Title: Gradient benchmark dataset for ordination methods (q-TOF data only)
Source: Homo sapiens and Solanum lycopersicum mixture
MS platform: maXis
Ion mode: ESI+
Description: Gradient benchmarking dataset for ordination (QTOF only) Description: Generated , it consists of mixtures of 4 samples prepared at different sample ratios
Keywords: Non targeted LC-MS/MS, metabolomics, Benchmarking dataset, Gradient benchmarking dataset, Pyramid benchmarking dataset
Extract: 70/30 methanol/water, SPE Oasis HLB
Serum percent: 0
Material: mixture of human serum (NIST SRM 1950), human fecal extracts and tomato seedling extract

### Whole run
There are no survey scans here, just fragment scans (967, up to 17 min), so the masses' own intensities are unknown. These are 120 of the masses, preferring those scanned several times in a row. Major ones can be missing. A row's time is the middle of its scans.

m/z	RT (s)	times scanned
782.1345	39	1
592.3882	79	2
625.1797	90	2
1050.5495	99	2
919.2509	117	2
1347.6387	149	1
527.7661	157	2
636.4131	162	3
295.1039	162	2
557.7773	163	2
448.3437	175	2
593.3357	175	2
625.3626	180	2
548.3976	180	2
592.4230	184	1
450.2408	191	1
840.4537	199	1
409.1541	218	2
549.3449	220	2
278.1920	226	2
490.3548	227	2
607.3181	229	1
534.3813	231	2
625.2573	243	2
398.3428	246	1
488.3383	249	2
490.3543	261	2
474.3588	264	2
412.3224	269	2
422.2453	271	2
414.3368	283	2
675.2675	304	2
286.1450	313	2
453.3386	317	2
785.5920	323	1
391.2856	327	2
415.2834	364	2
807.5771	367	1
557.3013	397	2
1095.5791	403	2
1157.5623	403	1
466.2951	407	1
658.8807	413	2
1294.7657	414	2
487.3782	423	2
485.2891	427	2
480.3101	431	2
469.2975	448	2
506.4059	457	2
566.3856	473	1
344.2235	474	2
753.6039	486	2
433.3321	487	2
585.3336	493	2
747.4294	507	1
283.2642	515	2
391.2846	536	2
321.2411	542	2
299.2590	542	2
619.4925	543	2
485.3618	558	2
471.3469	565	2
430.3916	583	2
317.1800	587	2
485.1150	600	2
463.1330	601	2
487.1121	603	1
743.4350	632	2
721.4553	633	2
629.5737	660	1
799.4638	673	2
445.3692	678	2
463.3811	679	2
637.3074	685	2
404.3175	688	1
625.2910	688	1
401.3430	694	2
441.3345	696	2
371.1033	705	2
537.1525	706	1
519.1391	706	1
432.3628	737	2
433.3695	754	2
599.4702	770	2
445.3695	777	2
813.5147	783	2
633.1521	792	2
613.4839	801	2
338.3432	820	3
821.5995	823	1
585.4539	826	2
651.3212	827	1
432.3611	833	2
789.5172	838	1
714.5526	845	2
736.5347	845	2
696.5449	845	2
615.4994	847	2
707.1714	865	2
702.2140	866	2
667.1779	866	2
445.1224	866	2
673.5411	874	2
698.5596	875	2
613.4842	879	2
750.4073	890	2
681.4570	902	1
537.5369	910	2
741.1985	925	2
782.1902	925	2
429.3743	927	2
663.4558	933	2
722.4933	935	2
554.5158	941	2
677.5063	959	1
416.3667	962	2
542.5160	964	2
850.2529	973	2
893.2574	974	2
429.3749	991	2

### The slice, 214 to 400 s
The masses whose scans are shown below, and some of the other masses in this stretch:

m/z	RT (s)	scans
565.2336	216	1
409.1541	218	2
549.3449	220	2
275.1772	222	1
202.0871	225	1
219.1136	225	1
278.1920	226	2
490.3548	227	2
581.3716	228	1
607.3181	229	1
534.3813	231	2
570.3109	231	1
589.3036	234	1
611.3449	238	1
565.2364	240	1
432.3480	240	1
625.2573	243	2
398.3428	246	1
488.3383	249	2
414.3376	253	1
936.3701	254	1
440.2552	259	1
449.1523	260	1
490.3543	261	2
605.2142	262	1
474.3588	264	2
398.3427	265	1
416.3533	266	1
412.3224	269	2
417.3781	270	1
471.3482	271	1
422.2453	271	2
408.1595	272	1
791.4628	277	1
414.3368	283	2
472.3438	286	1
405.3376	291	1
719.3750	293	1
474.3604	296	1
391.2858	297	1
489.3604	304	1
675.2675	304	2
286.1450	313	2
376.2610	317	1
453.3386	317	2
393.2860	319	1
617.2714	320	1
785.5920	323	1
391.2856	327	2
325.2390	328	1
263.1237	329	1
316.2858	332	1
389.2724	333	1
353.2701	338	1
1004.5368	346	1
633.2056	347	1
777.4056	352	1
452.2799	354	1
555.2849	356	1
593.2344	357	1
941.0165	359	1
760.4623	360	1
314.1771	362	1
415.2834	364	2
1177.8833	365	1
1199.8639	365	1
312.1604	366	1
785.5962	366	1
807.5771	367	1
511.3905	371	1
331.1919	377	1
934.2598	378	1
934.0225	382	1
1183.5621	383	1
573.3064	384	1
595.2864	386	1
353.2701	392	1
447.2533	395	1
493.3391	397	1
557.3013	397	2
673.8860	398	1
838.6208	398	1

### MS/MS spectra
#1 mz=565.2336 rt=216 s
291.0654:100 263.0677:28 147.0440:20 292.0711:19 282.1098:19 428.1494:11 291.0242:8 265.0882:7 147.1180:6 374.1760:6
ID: [M+H]+ of C34H32N2O6; a weak lead is O=C(C=Cc1ccc2c(c1)C(C(=O)NCCc1ccc(O)cc1)C(c1ccc(O)cc1)O2)NCCc1ccc(O)cc1 or something close to it. Estimated probability 0.52.
Candidates for C34H32N2O6 [M+H]+, with the chance of each:
0.39 O=C(C=Cc1ccc2c(c1)C(C(=O)NCCc1ccc(O)cc1)C(c1ccc(O)cc1)O2)NCCc1ccc(O)cc1
0.61 not listed

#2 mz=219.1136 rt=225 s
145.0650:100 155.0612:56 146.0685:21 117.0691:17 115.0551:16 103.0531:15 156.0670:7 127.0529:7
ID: [M+NH4]+ of C12H11NO2; best candidate, uncertain: CNC(=O)Oc1cccc2ccccc12. Another ion of the same compound would help confirm this. Estimated probability 0.59.

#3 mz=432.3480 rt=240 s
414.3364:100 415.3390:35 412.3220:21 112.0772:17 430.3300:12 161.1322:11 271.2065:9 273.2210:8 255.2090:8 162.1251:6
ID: C27H46NO3+; most likely C27H45NO3 as [M+H]+. No structure assigned. Estimated probability 0.94.
Candidates for C27H45NO3 [M+H]+, with the chance of each:
0.11 CC1CNC2C(C)C3C(CC4C5CCC6CC(O)CCC6(C)C5CCC43C)OC2(O)C1
0.06 CC1CNC2(CC1O)OC1CC3C4CCC5CC(O)CCC5(C)C4CCC3(C)C1C2C
0.04 Peimine, CC1CCC2N(C1)CC1C3CC4C(CC(O)C5CC(O)CCC54C)C3CCC1C2(C)O
0.79 not listed

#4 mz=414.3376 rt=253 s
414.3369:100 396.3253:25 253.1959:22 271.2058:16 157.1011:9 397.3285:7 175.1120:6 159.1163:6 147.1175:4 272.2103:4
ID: [M+H]+ of Solasodine (C27H43NO2); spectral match. CC1CCC2(NC1)OC1CC3C4CC=C5CC(O)CCC5(C)C4CCC3(C)C1C2C

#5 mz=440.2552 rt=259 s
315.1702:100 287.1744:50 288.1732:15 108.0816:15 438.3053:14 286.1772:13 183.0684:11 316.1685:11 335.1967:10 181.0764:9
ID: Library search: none. No formula scored well. Fragments with one fitting formula: 108.0816 C7H10N+.

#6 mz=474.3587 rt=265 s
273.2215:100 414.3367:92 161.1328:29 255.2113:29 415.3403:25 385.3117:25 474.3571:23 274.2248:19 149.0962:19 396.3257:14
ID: Ion formula C29H48NO4+; adduct and structure open. Estimated probability 0.99.

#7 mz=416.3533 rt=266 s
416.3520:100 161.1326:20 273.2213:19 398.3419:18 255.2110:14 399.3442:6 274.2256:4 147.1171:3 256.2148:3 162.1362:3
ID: Level 3: C27H45NO2 | [M+H]+ | Tomatidine or isomer | C1CC(O)CC2CCC3C(CCC4(C)C3CC3OC5(CCC(C)CN5)C(C)C34)C12C

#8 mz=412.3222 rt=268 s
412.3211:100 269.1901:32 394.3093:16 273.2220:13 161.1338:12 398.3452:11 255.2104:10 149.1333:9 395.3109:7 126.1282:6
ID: Ion formula C27H42NO2+; adduct and structure open. Estimated probability 1.00. Class: Steroids and steroid derivatives. May be an in-source fragment.

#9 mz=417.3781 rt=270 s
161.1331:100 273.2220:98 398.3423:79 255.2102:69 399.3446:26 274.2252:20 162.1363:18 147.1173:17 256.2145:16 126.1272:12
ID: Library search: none. No formula scored well. Fragments with one fitting formula: 161.1331 C12H17+, 147.1173 C11H15+, 126.1272 C8H16N+.

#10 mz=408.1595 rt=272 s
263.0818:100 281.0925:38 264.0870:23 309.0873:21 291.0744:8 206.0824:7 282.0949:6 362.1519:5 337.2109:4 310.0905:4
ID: Tentative composition C22H22N3O5+. This scan alone may not settle the call. Estimated probability 0.72.
Candidates for C22H21N3O5 [M+H]+, with the chance of each:
0.14 CC(C)C(NC(=O)c1cc2c([nH]c3ccccc32)c(-c2ccc(CO)o2)n1)C(=O)O (in silico)
0.86 not listed

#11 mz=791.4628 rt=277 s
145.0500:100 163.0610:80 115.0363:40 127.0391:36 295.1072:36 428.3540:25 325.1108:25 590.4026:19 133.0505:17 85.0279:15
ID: Tentative composition C43H67O13+. Estimated probability 0.55.

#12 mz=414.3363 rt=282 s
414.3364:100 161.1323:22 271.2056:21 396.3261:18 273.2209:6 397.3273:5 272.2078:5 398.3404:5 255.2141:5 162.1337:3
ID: Ion formula C27H44NO2+; adduct and structure open. May be an in-source fragment. Estimated probability 1.00.

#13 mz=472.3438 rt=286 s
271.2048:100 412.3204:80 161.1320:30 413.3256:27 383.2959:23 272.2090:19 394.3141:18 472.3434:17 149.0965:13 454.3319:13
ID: Ion formula C29H46NO4+; adduct and structure open. Estimated probability 0.99. Class: Steroids and steroid derivatives.

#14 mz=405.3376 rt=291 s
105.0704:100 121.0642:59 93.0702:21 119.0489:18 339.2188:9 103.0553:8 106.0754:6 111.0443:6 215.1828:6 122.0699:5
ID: Ion formula C26H45O3+; adduct and structure open. Estimated probability 0.92.

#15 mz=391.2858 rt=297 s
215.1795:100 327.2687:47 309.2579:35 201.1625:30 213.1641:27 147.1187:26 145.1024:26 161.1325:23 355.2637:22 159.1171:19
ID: Level 2: 12-Ketolithocholic acid | C24H38O4 | [M+H]+ | CC(CCC(=O)O)C1CCC2C3CCC4CC(O)CCC4(C)C3CC(=O)C12C

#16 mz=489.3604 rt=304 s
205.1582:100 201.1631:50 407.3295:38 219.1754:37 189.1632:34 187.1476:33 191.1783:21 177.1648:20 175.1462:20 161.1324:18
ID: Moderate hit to euscaphic acid, CC1CCC2(C(=O)O)CCC3(C)C(=CCC4C5(C)CC(O)C(O)C(C)(C)C5CCC43C)C2C1(C)O; C30H48O5 as [M+H]+. The formula is firmer than the structure.

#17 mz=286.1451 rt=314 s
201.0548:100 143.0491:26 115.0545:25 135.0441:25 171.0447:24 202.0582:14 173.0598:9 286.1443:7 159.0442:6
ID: [M+H]+, C17H19NO3, O=C(C=CC=Cc1ccc2c(c1)OCO2)N1CCCCC1, Piperine [level 2]

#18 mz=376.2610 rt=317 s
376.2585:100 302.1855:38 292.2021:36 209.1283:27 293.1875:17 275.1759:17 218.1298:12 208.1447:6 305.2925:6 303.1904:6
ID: Ion formula C21H34N3O3+; adduct and structure open. Estimated probability 0.94.

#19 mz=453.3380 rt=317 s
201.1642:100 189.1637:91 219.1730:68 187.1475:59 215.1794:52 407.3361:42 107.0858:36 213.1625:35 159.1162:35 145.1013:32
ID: Ion formula C30H45O3+; adduct and structure open. Estimated probability 1.00.

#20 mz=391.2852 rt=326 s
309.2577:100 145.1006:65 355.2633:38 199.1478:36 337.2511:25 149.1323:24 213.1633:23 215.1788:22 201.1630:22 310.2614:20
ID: Putatively 12-Ketolithocholic acid (C24H38O4, [M+H]+): CC(CCC(=O)O)C1CCC2C3CCC4CC(O)CCC4(C)C3CC(=O)C12C

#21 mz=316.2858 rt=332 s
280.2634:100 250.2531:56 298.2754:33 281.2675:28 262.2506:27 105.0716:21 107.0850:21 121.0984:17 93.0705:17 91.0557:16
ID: Ion formula C18H38NO3+; adduct and structure open. Estimated probability 0.98.

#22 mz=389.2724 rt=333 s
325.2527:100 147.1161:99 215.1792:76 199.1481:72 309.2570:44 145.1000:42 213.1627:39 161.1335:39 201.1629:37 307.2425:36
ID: [M+H]+ of C24H36O4; a weak lead is 3,12-Diketocholanic acid, CC(CCC(=O)O)C1CCC2C3CCC4CC(=O)CCC4(C)C3CC(=O)C12C or something close to it. Estimated probability 0.52. Class: Steroids and steroid derivatives.
Candidates for C24H36O4 [M+H]+, with the chance of each:
0.39 3,12-Diketocholanic acid, CC(CCC(=O)O)C1CCC2C3CCC4CC(=O)CCC4(C)C3CC(=O)C12C
0.03 7,12-Dioxo-5beta-cholan-24-oic acid, CC(CCC(=O)O)C1CCC2C3C(=O)CC4CCCCC4(C)C3CC(=O)C12C
0.58 not listed

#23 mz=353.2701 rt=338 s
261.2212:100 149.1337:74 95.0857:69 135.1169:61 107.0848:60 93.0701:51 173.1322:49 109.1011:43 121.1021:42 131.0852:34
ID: [M+H]+ of MG 18:3, C21H36O4. Estimated probability 0.91.

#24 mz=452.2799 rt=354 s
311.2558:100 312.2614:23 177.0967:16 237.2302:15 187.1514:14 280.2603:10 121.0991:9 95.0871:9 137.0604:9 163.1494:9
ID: Fragments are those of a lysophosphatidylethanolamine. Mass fits LPE 16:1, C21H42NO7P, as [M+H]+.

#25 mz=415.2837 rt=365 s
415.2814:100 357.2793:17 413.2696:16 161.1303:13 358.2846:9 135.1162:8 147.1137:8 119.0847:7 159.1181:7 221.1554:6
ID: [M+Na]+ of C24H40O4: Deoxycholic acid, CC(CCC(=O)O)C1CCC2C3CCC4CC(O)CCC4(C)C3CC(O)C12C, or an isomer much like it. Estimated probability 0.91.
Candidates for C24H40O4 [M+Na]+, with the chance of each:
0.44 Deoxycholic acid, CC(CCC(=O)O)C1CCC2C3CCC4CC(O)CCC4(C)C3CC(O)C12C
0.06 CC(CCC(=O)O)C1CCC2C3CCC4CC(O)CCC4(C)C3C(O)CC12C
0.05 ChenoDeoxyCholic acid, CC(CCC(=O)O)C1CCC2C3C(O)CC4CC(O)CCC4(C)C3CCC12C
0.03 CC(CCC(=O)O)C1CC(O)C2C3CCC4CC(O)CCC4(C)C3CCC12C
0.03 Avideoxycholic acid, CC(CCC(=O)O)C1C(O)CC2C3CCC4CC(O)CCC4(C)C3CCC21C
0.39 not listed

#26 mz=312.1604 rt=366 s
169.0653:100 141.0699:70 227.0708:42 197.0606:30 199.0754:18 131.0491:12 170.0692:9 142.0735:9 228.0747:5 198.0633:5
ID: Ion formula C19H22NO3+; adduct and structure open. Estimated probability 1.00.

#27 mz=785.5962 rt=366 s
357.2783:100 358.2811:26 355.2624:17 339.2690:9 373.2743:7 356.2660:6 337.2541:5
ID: Appears at about the same time as scan 25, and together they fit one molecule, C24H40O4, as [M+Na]+ there and [2M+H]+ here. That would make the ion C48H81O8+.

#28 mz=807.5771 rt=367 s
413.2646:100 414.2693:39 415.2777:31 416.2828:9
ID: Elutes with scan 25, and together they fit one molecule, C24H40O4, as [M+Na]+ there and [2M+Na]+ here. So this ion is probably C48H80NaO8+.

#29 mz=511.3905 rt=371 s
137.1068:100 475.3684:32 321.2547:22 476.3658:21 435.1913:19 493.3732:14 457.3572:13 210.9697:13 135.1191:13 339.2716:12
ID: C32H51N2O3+; most likely C32H50N2O3 as [M+H]+. No structure assigned. Estimated probability 0.74.

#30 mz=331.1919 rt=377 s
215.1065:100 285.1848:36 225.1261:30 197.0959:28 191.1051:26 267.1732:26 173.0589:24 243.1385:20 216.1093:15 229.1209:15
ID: [M+H]+ of carnosol (C20H26O4); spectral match. CC(C)c1cc2c(c(O)c1O)C13CCCC(C)(C)C1CC2OC3=O

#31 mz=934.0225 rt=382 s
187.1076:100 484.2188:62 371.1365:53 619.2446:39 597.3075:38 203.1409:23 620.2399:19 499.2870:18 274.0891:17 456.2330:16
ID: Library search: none. No formula scored well.

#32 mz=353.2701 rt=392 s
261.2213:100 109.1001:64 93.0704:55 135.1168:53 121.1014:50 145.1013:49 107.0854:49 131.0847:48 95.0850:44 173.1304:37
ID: C21H37O4+; most likely C21H36O4 as [M+H]+. No structure assigned. Estimated probability 0.97.

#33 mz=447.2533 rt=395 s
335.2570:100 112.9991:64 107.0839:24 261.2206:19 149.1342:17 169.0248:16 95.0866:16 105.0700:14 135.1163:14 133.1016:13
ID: C22H40O7P+; most likely C22H39O7P as [M+H]+. No structure assigned. Estimated probability 0.96.
Candidates for C22H39O7P [M+H]+, with the chance of each:
0.11 CCC=CCC=CCC=CCCCCCCCC(=O)OCC(O)COP(=O)(O)OC (in silico)
0.04 CCC=CCC=CCC=CCCCCCCCC(=O)OC(CO)COP(=O)(O)OC (in silico)
0.85 not listed

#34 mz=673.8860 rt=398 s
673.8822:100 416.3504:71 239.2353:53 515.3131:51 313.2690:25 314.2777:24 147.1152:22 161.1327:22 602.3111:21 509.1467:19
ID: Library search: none. No formula scored well. Fragments with one fitting formula: 161.1327 C12H17+.

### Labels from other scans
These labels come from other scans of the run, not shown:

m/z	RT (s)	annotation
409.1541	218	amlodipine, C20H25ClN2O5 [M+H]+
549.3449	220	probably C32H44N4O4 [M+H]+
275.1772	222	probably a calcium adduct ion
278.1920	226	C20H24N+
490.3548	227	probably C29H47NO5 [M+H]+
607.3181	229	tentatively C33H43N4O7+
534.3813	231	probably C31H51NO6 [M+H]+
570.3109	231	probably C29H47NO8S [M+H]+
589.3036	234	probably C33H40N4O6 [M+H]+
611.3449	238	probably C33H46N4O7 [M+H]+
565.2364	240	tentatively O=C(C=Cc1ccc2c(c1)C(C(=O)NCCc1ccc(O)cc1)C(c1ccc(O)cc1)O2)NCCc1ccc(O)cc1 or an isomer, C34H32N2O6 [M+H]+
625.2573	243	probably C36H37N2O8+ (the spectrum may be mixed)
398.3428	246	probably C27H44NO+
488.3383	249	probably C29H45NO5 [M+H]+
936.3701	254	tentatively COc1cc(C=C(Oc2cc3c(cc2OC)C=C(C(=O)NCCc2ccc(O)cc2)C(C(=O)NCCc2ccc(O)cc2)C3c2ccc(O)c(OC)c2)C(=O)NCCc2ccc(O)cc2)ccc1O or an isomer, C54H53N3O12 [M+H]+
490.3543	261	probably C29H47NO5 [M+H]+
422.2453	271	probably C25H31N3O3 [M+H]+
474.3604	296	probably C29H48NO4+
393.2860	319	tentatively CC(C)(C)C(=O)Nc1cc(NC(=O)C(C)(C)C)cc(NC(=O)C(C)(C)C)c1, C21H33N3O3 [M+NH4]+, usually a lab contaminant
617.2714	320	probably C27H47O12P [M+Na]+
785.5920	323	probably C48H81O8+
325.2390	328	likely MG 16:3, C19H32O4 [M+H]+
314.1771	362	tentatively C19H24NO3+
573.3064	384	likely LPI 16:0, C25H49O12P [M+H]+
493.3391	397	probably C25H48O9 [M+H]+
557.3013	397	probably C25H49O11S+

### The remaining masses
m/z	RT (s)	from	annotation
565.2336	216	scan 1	tentatively O=C(C=Cc1ccc2c(c1)C(C(=O)NCCc1ccc(O)cc1)C(c1ccc(O)cc1)O2)NCCc1ccc(O)cc1 or an isomer, C34H32N2O6 [M+H]+
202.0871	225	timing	probably [M+H]+ of the molecule that gives 219.1136 (tentatively CNC(=O)Oc1cccc2ccccc12)
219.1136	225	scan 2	tentatively CNC(=O)Oc1cccc2ccccc12, C12H11NO2 [M+NH4]+
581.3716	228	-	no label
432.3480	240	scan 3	probably C27H45NO3 [M+H]+
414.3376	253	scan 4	putatively Solasodine, C27H43NO2 [M+H]+
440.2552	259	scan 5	no label
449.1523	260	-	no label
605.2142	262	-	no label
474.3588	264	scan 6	C29H48NO4+
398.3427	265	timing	probably [M+H-H2O]+ of the molecule that gives 416.3533 (tentatively Tomatidine or an isomer)
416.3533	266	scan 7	tentatively Tomatidine or an isomer, C27H45NO2 [M+H]+
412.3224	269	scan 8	C27H42NO2+
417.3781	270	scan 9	no label
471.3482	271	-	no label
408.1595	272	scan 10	tentatively C22H22N3O5+
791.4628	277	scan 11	tentatively C43H67O13+
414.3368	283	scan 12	C27H44NO2+
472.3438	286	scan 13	C29H46NO4+
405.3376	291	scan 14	C26H45O3+
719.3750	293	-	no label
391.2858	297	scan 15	putatively 12-Ketolithocholic acid, C24H38O4 [M+H]+
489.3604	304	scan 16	tentatively euscaphic acid or an isomer, C30H48O5 [M+H]+
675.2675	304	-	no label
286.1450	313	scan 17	putatively Piperine, C17H19NO3 [M+H]+
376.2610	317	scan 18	C21H34N3O3+
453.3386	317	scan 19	C30H45O3+
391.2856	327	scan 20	putatively 12-Ketolithocholic acid, C24H38O4 [M+H]+
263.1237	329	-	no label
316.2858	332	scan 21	C18H38NO3+
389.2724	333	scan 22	tentatively 3,12-Diketocholanic acid or an isomer, C24H36O4 [M+H]+
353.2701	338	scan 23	MG 18:3, C21H36O4 [M+H]+
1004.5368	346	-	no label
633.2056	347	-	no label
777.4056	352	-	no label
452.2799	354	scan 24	LPE 16:1, C21H42NO7P [M+H]+
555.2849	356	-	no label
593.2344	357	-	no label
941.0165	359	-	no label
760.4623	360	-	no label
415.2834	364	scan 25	Deoxycholic acid or an isomer, C24H40O4 [M+Na]+
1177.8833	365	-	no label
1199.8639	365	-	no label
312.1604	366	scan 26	C19H22NO3+
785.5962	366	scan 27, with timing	probably [2M+H]+ of the molecule that gives 415.2834 (Deoxycholic acid or an isomer)
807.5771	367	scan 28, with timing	probably [2M+Na]+ of the molecule that gives 415.2834 (Deoxycholic acid or an isomer)
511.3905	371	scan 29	probably C32H50N2O3 [M+H]+
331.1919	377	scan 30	putatively carnosol, C20H26O4 [M+H]+
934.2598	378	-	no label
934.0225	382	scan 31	no label
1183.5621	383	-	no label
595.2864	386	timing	probably [M+Na]+ of the molecule that gives 573.3064 (likely LPI 16:0)
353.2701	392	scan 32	probably C21H36O4 [M+H]+
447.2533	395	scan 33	probably C22H39O7P [M+H]+
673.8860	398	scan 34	no label
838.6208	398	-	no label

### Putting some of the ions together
- At 225 s, 2 masses probably come from one molecule, tentatively CNC(=O)Oc1cccc2ccccc12 (C12H11NO2): 219.1136 [M+NH4]+ and 202.0871 [M+H]+.
- At 266 s, 2 masses probably come from one molecule, tentatively Tomatidine or an isomer (C27H45NO2): 416.3533 [M+H]+ and 398.3427 [M+H-H2O]+.
- At 364 s, 3 masses probably come from one molecule, Deoxycholic acid or an isomer (C24H40O4): 415.2834 [M+Na]+, 785.5962 [2M+H]+ and 807.5771 [2M+Na]+.
- At 384 s, 2 masses probably come from one molecule, likely LPI 16:0 (C25H49O12P): 573.3064 [M+H]+ and 595.2864 [M+Na]+.